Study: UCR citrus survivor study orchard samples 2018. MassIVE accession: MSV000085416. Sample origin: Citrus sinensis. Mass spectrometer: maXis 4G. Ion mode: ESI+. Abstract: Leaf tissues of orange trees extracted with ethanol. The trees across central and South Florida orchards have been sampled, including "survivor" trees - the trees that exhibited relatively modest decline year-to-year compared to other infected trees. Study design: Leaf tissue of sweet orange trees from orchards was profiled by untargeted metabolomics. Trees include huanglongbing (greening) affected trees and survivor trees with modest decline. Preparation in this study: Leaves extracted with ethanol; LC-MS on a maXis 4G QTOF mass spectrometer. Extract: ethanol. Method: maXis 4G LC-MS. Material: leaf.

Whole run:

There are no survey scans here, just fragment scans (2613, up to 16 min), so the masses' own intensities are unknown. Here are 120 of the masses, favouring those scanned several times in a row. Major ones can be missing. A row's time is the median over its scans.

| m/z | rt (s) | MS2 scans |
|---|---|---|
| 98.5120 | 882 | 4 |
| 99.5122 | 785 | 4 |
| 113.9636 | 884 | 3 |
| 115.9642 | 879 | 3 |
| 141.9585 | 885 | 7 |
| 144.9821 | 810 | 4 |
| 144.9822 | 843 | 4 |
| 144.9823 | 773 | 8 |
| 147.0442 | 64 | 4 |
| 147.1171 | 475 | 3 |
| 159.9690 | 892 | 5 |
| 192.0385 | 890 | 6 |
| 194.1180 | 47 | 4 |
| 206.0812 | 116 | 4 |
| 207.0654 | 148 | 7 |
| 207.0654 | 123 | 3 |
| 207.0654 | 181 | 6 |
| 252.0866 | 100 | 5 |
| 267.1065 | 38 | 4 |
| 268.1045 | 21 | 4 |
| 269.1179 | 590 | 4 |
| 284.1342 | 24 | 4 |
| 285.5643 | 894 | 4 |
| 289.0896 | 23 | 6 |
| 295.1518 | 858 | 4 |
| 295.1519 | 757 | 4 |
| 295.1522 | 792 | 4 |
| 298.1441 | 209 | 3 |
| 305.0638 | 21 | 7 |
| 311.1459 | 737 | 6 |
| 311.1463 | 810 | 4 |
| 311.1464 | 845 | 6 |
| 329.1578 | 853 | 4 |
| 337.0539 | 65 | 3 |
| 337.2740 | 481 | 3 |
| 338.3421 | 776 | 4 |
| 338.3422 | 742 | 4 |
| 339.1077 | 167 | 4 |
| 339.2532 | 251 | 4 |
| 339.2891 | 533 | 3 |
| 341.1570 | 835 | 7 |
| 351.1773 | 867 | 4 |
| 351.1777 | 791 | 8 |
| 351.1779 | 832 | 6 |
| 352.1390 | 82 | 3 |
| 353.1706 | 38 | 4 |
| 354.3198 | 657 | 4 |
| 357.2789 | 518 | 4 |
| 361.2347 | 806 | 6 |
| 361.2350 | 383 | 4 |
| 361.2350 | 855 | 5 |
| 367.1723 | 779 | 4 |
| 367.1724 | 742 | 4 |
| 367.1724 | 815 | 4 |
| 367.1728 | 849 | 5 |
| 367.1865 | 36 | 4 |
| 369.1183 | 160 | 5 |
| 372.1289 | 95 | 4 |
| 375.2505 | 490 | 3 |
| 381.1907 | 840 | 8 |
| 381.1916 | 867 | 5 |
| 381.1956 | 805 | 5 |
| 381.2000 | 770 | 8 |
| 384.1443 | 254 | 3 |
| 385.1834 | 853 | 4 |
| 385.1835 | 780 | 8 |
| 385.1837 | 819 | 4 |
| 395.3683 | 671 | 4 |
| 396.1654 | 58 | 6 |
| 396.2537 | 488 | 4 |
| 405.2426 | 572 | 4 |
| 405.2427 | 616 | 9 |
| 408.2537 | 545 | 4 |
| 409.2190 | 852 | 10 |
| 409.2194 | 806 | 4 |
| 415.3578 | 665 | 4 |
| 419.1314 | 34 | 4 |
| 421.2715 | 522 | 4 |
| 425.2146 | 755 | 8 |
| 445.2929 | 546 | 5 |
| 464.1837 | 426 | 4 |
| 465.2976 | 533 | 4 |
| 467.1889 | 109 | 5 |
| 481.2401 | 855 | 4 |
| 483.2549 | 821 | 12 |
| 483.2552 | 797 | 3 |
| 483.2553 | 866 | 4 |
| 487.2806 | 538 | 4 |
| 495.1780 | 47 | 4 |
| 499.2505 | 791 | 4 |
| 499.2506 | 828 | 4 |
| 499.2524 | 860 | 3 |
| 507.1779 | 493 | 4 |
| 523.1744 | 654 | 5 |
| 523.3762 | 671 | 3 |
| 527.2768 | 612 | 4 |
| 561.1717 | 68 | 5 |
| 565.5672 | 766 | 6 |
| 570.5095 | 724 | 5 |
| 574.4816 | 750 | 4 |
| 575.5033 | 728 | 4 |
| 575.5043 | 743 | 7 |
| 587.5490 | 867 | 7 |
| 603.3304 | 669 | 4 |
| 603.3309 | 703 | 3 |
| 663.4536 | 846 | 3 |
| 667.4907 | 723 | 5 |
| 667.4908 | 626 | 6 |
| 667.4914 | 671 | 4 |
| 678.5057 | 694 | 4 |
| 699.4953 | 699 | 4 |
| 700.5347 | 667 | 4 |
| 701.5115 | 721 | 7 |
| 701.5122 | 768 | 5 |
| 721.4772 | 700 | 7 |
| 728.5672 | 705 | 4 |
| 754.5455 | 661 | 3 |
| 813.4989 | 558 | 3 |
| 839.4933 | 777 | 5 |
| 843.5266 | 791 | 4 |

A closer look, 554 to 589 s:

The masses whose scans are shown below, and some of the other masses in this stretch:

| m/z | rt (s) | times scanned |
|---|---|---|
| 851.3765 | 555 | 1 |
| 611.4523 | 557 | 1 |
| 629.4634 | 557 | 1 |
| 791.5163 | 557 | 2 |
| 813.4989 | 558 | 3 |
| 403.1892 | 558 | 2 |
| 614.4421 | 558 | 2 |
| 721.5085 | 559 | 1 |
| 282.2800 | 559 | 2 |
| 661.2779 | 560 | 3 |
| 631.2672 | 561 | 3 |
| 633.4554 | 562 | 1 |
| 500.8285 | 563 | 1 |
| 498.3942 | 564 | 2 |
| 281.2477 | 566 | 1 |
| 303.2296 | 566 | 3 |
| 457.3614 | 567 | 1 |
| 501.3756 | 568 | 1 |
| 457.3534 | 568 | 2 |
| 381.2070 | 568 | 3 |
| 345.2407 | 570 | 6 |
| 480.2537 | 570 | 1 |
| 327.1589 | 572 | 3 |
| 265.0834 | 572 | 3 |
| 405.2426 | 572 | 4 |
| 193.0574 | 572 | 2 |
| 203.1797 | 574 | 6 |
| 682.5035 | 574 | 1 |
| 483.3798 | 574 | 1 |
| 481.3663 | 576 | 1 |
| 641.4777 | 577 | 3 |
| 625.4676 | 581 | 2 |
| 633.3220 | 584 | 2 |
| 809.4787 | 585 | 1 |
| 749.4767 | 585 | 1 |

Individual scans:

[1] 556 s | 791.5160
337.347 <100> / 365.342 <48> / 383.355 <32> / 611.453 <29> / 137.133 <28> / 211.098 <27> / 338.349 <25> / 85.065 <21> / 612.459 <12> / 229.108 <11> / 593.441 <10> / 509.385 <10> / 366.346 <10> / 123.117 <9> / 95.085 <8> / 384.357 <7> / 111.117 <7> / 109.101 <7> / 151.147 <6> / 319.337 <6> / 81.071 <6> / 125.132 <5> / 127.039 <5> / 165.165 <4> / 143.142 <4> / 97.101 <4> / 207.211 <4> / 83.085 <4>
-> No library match. Formula: undetermined. Precursor loses C6H12O6 to 611.453. By mass alone: 137.133 C10H17+, 123.117 C9H15+, 111.117 C8H15+, 109.101 C8H13+, 95.085 C7H11+.

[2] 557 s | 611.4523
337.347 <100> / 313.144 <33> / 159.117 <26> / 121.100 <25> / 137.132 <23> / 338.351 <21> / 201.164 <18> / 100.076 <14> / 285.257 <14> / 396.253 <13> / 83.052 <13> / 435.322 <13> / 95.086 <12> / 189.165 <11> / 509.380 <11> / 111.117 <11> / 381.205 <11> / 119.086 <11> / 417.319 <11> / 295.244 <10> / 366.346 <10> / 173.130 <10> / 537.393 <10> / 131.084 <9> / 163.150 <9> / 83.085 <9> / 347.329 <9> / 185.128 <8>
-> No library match. Formula: undetermined. By mass alone: 159.117 C12H15+, 137.132 C10H17+, 119.086 C9H11+, 111.117 C8H15+, 95.086 C7H11+.

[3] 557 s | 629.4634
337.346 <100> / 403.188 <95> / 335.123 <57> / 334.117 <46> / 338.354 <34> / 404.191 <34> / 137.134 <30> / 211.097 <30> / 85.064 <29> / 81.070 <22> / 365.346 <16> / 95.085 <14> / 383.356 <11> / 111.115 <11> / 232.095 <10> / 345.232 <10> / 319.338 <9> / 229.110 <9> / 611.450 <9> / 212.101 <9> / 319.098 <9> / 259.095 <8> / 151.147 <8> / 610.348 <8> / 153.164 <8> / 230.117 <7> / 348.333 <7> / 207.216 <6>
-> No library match. Formula: undetermined. By mass alone: 153.164 C11H21+, 151.147 C11H19+, 95.085 C7H11+, 81.070 C6H9+.

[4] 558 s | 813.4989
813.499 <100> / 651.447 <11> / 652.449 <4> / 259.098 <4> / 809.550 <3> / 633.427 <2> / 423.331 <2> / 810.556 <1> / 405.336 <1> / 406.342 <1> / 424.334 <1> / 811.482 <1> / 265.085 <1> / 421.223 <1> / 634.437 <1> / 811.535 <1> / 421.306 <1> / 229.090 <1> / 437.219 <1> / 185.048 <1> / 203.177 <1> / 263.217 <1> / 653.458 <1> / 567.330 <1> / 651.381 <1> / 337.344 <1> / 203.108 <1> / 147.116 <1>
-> Best ion formula, uncertain: C41H74NaO14+.

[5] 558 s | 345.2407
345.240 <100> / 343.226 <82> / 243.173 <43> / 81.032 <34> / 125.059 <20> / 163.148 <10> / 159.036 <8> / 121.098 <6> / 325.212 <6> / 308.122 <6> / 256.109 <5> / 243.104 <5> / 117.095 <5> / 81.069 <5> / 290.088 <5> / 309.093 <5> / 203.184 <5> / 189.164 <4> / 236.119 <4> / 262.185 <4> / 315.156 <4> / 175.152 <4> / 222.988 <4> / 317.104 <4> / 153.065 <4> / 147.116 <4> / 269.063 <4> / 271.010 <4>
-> Best ion formula, uncertain: C20H34NaO3+. This scan alone may not settle the call.

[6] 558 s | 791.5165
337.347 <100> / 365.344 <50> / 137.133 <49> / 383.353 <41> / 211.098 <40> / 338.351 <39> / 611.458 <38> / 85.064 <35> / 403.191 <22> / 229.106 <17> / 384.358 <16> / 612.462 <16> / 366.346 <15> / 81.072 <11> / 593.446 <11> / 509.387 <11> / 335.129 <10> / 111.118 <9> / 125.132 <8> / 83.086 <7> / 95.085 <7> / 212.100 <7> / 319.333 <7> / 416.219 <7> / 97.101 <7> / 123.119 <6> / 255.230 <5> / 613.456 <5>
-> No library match. Formula: undetermined. By mass alone: 137.133 C10H17+, 125.132 C9H17+, 111.118 C8H15+, 95.085 C7H11+, 83.086 C6H11+.

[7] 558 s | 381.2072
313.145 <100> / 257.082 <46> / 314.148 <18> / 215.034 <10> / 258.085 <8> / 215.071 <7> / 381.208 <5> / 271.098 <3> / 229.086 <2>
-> C24H29O4+; most likely C24H28O4 as [M+H]+. No structure assigned. Likely class: Coumarins and derivatives.
Structure candidates for C24H28O4 [M+H]+, most likely first: 0.48 Ponfolin, C=CC(C)(C)Oc1c2c(c(C(C)(C)C=C)c3oc(=O)ccc13)OC(C)(C)C=C2; 0.06 Clausarin, C=CC(C)(C)c1cc2c(O)c3c(c(C(C)(C)C=C)c2oc1=O)OC(C)(C)C=C3; 0.46 none of these

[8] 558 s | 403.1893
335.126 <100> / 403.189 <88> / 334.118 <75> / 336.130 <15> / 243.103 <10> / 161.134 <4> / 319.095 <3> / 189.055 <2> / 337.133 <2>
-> C24H28NaO4+; most likely C24H28O4 as [M+Na]+. No structure assigned.
Structure candidates for C24H28O4 [M+Na]+, most likely first: 0.26 Ponfolin, C=CC(C)(C)Oc1c2c(c(C(C)(C)C=C)c3oc(=O)ccc13)OC(C)(C)C=C2; 0.04 Clausarin, C=CC(C)(C)c1cc2c(O)c3c(c(C(C)(C)C=C)c2oc1=O)OC(C)(C)C=C3; 0.70 none of these

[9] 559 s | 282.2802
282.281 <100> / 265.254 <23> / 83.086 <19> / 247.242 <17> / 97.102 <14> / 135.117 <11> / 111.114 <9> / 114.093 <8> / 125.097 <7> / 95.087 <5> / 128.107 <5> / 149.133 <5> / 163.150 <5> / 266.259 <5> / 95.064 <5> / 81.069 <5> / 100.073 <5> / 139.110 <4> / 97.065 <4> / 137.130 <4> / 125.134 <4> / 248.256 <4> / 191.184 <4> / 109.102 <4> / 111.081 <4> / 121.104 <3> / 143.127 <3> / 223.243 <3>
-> A weak lead: FA 18:1 amide, C18H35NO, [M+H]+.

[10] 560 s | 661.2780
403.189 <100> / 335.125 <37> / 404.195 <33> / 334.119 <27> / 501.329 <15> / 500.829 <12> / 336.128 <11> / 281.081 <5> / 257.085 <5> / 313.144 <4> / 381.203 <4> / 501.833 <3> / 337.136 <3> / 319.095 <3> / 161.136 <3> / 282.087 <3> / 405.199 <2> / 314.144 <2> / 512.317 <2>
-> C39H42NaO8+; most likely C39H42O8 as [M+Na]+. No structure assigned.

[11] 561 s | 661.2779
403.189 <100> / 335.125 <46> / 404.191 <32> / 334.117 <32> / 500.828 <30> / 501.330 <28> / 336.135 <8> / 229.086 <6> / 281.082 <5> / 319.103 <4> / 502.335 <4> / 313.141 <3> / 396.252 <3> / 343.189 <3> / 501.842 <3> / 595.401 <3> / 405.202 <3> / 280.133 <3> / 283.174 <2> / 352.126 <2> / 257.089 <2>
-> C39H42NaO8+; most likely C39H42O8 as [M+Na]+. No structure assigned.

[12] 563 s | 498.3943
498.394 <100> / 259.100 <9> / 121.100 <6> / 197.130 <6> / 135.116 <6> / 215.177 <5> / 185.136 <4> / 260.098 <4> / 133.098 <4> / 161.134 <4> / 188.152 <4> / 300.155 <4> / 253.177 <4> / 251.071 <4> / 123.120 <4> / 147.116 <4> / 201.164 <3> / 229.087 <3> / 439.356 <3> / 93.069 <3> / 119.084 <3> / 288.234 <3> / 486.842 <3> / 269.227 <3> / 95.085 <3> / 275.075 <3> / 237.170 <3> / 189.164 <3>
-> Best ion formula, uncertain: C32H52NO3+.

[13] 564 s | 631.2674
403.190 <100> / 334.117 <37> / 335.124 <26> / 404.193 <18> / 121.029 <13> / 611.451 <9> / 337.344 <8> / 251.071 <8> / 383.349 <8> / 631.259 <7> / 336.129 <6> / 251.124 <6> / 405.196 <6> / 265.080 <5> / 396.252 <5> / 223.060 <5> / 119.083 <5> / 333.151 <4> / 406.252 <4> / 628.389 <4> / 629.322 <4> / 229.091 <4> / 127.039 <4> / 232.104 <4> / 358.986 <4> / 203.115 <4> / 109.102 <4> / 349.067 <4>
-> C38H40NaO7+; most likely C38H40O7 as [M+Na]+. No structure assigned. Likely class: Coumarins and derivatives.
Structure candidates for C38H40O7 [M+Na]+, most likely first: 0.14 C=CC(C)(C)c1cc2c(OC3CC(C)(C)Oc4ccc5ccc(=O)oc5c43)c3c(c(C(C)(C)C=C)c2oc1=O)OC(C)(C)C=C3 (in silico); 0.86 none of these

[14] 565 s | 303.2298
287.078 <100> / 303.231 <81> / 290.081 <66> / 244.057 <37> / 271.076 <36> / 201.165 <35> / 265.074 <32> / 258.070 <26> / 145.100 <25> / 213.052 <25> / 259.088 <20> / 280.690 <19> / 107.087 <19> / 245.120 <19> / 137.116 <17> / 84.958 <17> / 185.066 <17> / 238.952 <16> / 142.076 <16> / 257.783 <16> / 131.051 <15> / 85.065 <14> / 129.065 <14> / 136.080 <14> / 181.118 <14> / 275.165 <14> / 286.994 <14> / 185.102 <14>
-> Best ion formula, uncertain: C18H32NaO2+. Another ion of the same compound would help confirm this. Much of the strong signal is not assigned to this ion.

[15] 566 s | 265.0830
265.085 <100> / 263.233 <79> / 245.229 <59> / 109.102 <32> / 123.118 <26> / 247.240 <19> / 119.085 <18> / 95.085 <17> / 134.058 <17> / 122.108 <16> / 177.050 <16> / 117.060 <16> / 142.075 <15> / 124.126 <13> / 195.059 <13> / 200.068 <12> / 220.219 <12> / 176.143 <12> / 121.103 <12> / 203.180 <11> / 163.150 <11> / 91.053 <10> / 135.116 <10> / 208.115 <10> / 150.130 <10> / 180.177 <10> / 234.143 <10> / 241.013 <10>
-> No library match. Formula: undetermined. By mass alone: 119.085 C9H11+, 95.085 C7H11+, 91.053 C7H7+.

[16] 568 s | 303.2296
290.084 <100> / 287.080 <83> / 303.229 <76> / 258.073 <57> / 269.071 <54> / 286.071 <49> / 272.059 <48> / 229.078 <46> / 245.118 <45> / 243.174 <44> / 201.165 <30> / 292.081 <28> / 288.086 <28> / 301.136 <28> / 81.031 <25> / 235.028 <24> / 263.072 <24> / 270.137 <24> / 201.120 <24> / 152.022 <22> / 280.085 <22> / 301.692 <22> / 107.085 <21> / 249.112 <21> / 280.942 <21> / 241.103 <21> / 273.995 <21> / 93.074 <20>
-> Ion formula C18H32NaO2+; adduct and structure open. Another ion of the same compound would help confirm this. Much of the strong signal is not assigned to this ion.

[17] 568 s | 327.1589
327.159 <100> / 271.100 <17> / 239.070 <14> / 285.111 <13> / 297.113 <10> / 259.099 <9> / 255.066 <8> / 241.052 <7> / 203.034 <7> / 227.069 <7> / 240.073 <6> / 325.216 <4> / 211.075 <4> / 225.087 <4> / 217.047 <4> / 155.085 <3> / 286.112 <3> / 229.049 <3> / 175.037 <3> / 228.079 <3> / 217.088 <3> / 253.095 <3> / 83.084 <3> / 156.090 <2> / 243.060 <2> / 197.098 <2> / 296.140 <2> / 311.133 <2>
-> C20H23O4+; most likely C20H22O4 as [M+H]+. No structure assigned.

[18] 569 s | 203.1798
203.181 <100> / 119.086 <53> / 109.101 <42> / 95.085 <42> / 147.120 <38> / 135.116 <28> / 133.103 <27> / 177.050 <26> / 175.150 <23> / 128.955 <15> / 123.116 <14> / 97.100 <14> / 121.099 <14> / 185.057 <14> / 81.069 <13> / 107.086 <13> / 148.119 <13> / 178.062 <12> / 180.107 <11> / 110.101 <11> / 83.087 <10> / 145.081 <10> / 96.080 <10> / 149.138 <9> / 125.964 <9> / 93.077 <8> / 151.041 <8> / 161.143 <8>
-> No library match. Formula: undetermined. Precursor loses C5H8 to 135.116. By mass alone: 135.116 C10H15+, 123.116 C9H15+, 119.086 C9H11+, 109.101 C8H13+, 95.085 C7H11+.

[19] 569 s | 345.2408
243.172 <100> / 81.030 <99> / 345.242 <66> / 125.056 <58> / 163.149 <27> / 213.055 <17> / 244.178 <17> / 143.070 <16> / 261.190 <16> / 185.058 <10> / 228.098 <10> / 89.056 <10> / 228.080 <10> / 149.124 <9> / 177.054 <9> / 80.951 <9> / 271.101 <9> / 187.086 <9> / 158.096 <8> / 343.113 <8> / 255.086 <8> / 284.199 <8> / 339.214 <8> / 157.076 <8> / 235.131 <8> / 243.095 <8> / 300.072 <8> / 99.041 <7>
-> Best ion formula, uncertain: C20H34NaO3+.

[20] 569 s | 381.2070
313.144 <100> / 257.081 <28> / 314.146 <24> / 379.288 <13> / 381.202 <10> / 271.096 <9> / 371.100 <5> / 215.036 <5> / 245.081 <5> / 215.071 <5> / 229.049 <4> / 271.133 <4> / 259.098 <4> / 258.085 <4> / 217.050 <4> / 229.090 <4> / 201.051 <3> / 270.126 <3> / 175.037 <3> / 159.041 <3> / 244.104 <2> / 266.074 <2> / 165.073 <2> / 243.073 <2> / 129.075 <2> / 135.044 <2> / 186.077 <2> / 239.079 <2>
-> C24H29O4+; most likely C24H28O4 as [M+H]+. No structure assigned.
Structure candidates for C24H28O4 [M+H]+, most likely first: 0.48 Ponfolin, C=CC(C)(C)Oc1c2c(c(C(C)(C)C=C)c3oc(=O)ccc13)OC(C)(C)C=C2; 0.06 Clausarin, C=CC(C)(C)c1cc2c(O)c3c(c(C(C)(C)C=C)c2oc1=O)OC(C)(C)C=C3; 0.46 none of these

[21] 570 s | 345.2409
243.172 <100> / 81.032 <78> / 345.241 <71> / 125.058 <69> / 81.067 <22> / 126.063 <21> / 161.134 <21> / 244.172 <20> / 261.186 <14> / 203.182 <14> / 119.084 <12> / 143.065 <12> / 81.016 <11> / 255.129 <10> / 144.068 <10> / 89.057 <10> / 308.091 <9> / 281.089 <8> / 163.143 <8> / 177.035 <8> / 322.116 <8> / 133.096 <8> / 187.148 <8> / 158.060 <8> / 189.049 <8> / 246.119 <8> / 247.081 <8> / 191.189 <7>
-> Best ion formula, uncertain: C20H34NaO3+. This scan alone may not settle the call.

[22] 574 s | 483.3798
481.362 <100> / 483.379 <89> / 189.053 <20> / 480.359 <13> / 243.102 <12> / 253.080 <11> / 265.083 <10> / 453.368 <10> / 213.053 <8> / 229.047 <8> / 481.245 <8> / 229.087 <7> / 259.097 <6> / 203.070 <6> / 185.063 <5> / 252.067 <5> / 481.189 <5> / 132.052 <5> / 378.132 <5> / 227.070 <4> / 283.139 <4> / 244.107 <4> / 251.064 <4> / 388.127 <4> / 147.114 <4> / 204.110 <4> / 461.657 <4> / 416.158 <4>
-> Best ion formula, uncertain: C30H52NaO3+. This scan alone may not settle the call.

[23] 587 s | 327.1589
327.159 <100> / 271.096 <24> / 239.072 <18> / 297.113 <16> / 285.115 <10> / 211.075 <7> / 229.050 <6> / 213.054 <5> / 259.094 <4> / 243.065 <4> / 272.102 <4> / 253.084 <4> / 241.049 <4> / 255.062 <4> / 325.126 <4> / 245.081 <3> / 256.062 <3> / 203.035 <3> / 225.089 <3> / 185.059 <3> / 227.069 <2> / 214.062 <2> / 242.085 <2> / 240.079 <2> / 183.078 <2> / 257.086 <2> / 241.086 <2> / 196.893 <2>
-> C20H23O4+; most likely C20H22O4 as [M+H]+. No structure assigned.
Structure candidates for C20H22O4 [M+H]+, most likely first: 0.29 Dentatin, C=CC(C)(C)c1c2c(c(OC)c3ccc(=O)oc13)C=CC(C)(C)O2; 0.17 C=CC(C)(C)c1c(OC)c2c(c3ccc(=O)oc13)OC(C)(C)C=C2; 0.54 none of these

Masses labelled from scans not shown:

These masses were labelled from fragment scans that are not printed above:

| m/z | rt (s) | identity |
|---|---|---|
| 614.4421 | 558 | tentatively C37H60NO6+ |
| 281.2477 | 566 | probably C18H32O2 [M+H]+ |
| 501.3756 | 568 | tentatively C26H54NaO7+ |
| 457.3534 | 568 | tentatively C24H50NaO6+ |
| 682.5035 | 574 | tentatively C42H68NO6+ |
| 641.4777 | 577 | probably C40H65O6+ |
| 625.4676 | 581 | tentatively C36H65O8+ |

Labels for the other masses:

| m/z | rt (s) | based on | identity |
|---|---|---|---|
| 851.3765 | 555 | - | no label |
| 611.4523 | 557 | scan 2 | no label |
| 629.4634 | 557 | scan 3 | no label |
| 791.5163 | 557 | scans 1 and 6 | no label |
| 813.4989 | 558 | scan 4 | tentatively C41H74NaO14+ |
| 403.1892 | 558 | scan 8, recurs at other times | probably C24H28O4 [M+Na]+ (perhaps background, or a peak's tail) |
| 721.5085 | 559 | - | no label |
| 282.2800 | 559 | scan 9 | tentatively FA 18:1 amide, C18H35NO [M+H]+, usually a lab contaminant |
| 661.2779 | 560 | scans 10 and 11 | probably C39H42O8 [M+Na]+ |
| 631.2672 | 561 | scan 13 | probably C38H40O7 [M+Na]+ |
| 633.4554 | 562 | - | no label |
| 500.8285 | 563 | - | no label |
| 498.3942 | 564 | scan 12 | tentatively C32H52NO3+ |
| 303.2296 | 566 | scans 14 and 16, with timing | probably [M+Na]+ of the molecule that gives 281.2477 (C18H32O2) |
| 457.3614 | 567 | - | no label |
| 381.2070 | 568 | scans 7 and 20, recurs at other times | probably C24H28O4 [M+H]+ (perhaps background, or a peak's tail) |
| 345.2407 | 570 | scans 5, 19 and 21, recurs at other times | tentatively C20H34NaO3+ (perhaps background, or a peak's tail) |
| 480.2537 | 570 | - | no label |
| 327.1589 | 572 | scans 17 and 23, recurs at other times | probably C20H22O4 [M+H]+ (perhaps background, or a peak's tail) |
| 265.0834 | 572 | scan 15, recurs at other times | no label (perhaps background, or a peak's tail) |
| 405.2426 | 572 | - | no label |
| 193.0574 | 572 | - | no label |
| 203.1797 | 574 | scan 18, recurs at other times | no label (perhaps background, or a peak's tail) |
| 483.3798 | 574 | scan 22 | tentatively C30H52NaO3+ |
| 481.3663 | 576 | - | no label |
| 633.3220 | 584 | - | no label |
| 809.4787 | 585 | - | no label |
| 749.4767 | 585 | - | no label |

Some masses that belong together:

- At 566 s, 2 masses probably come from one molecule, C18H32O2: 281.2477 [M+H]+ and 303.2296 [M+Na]+.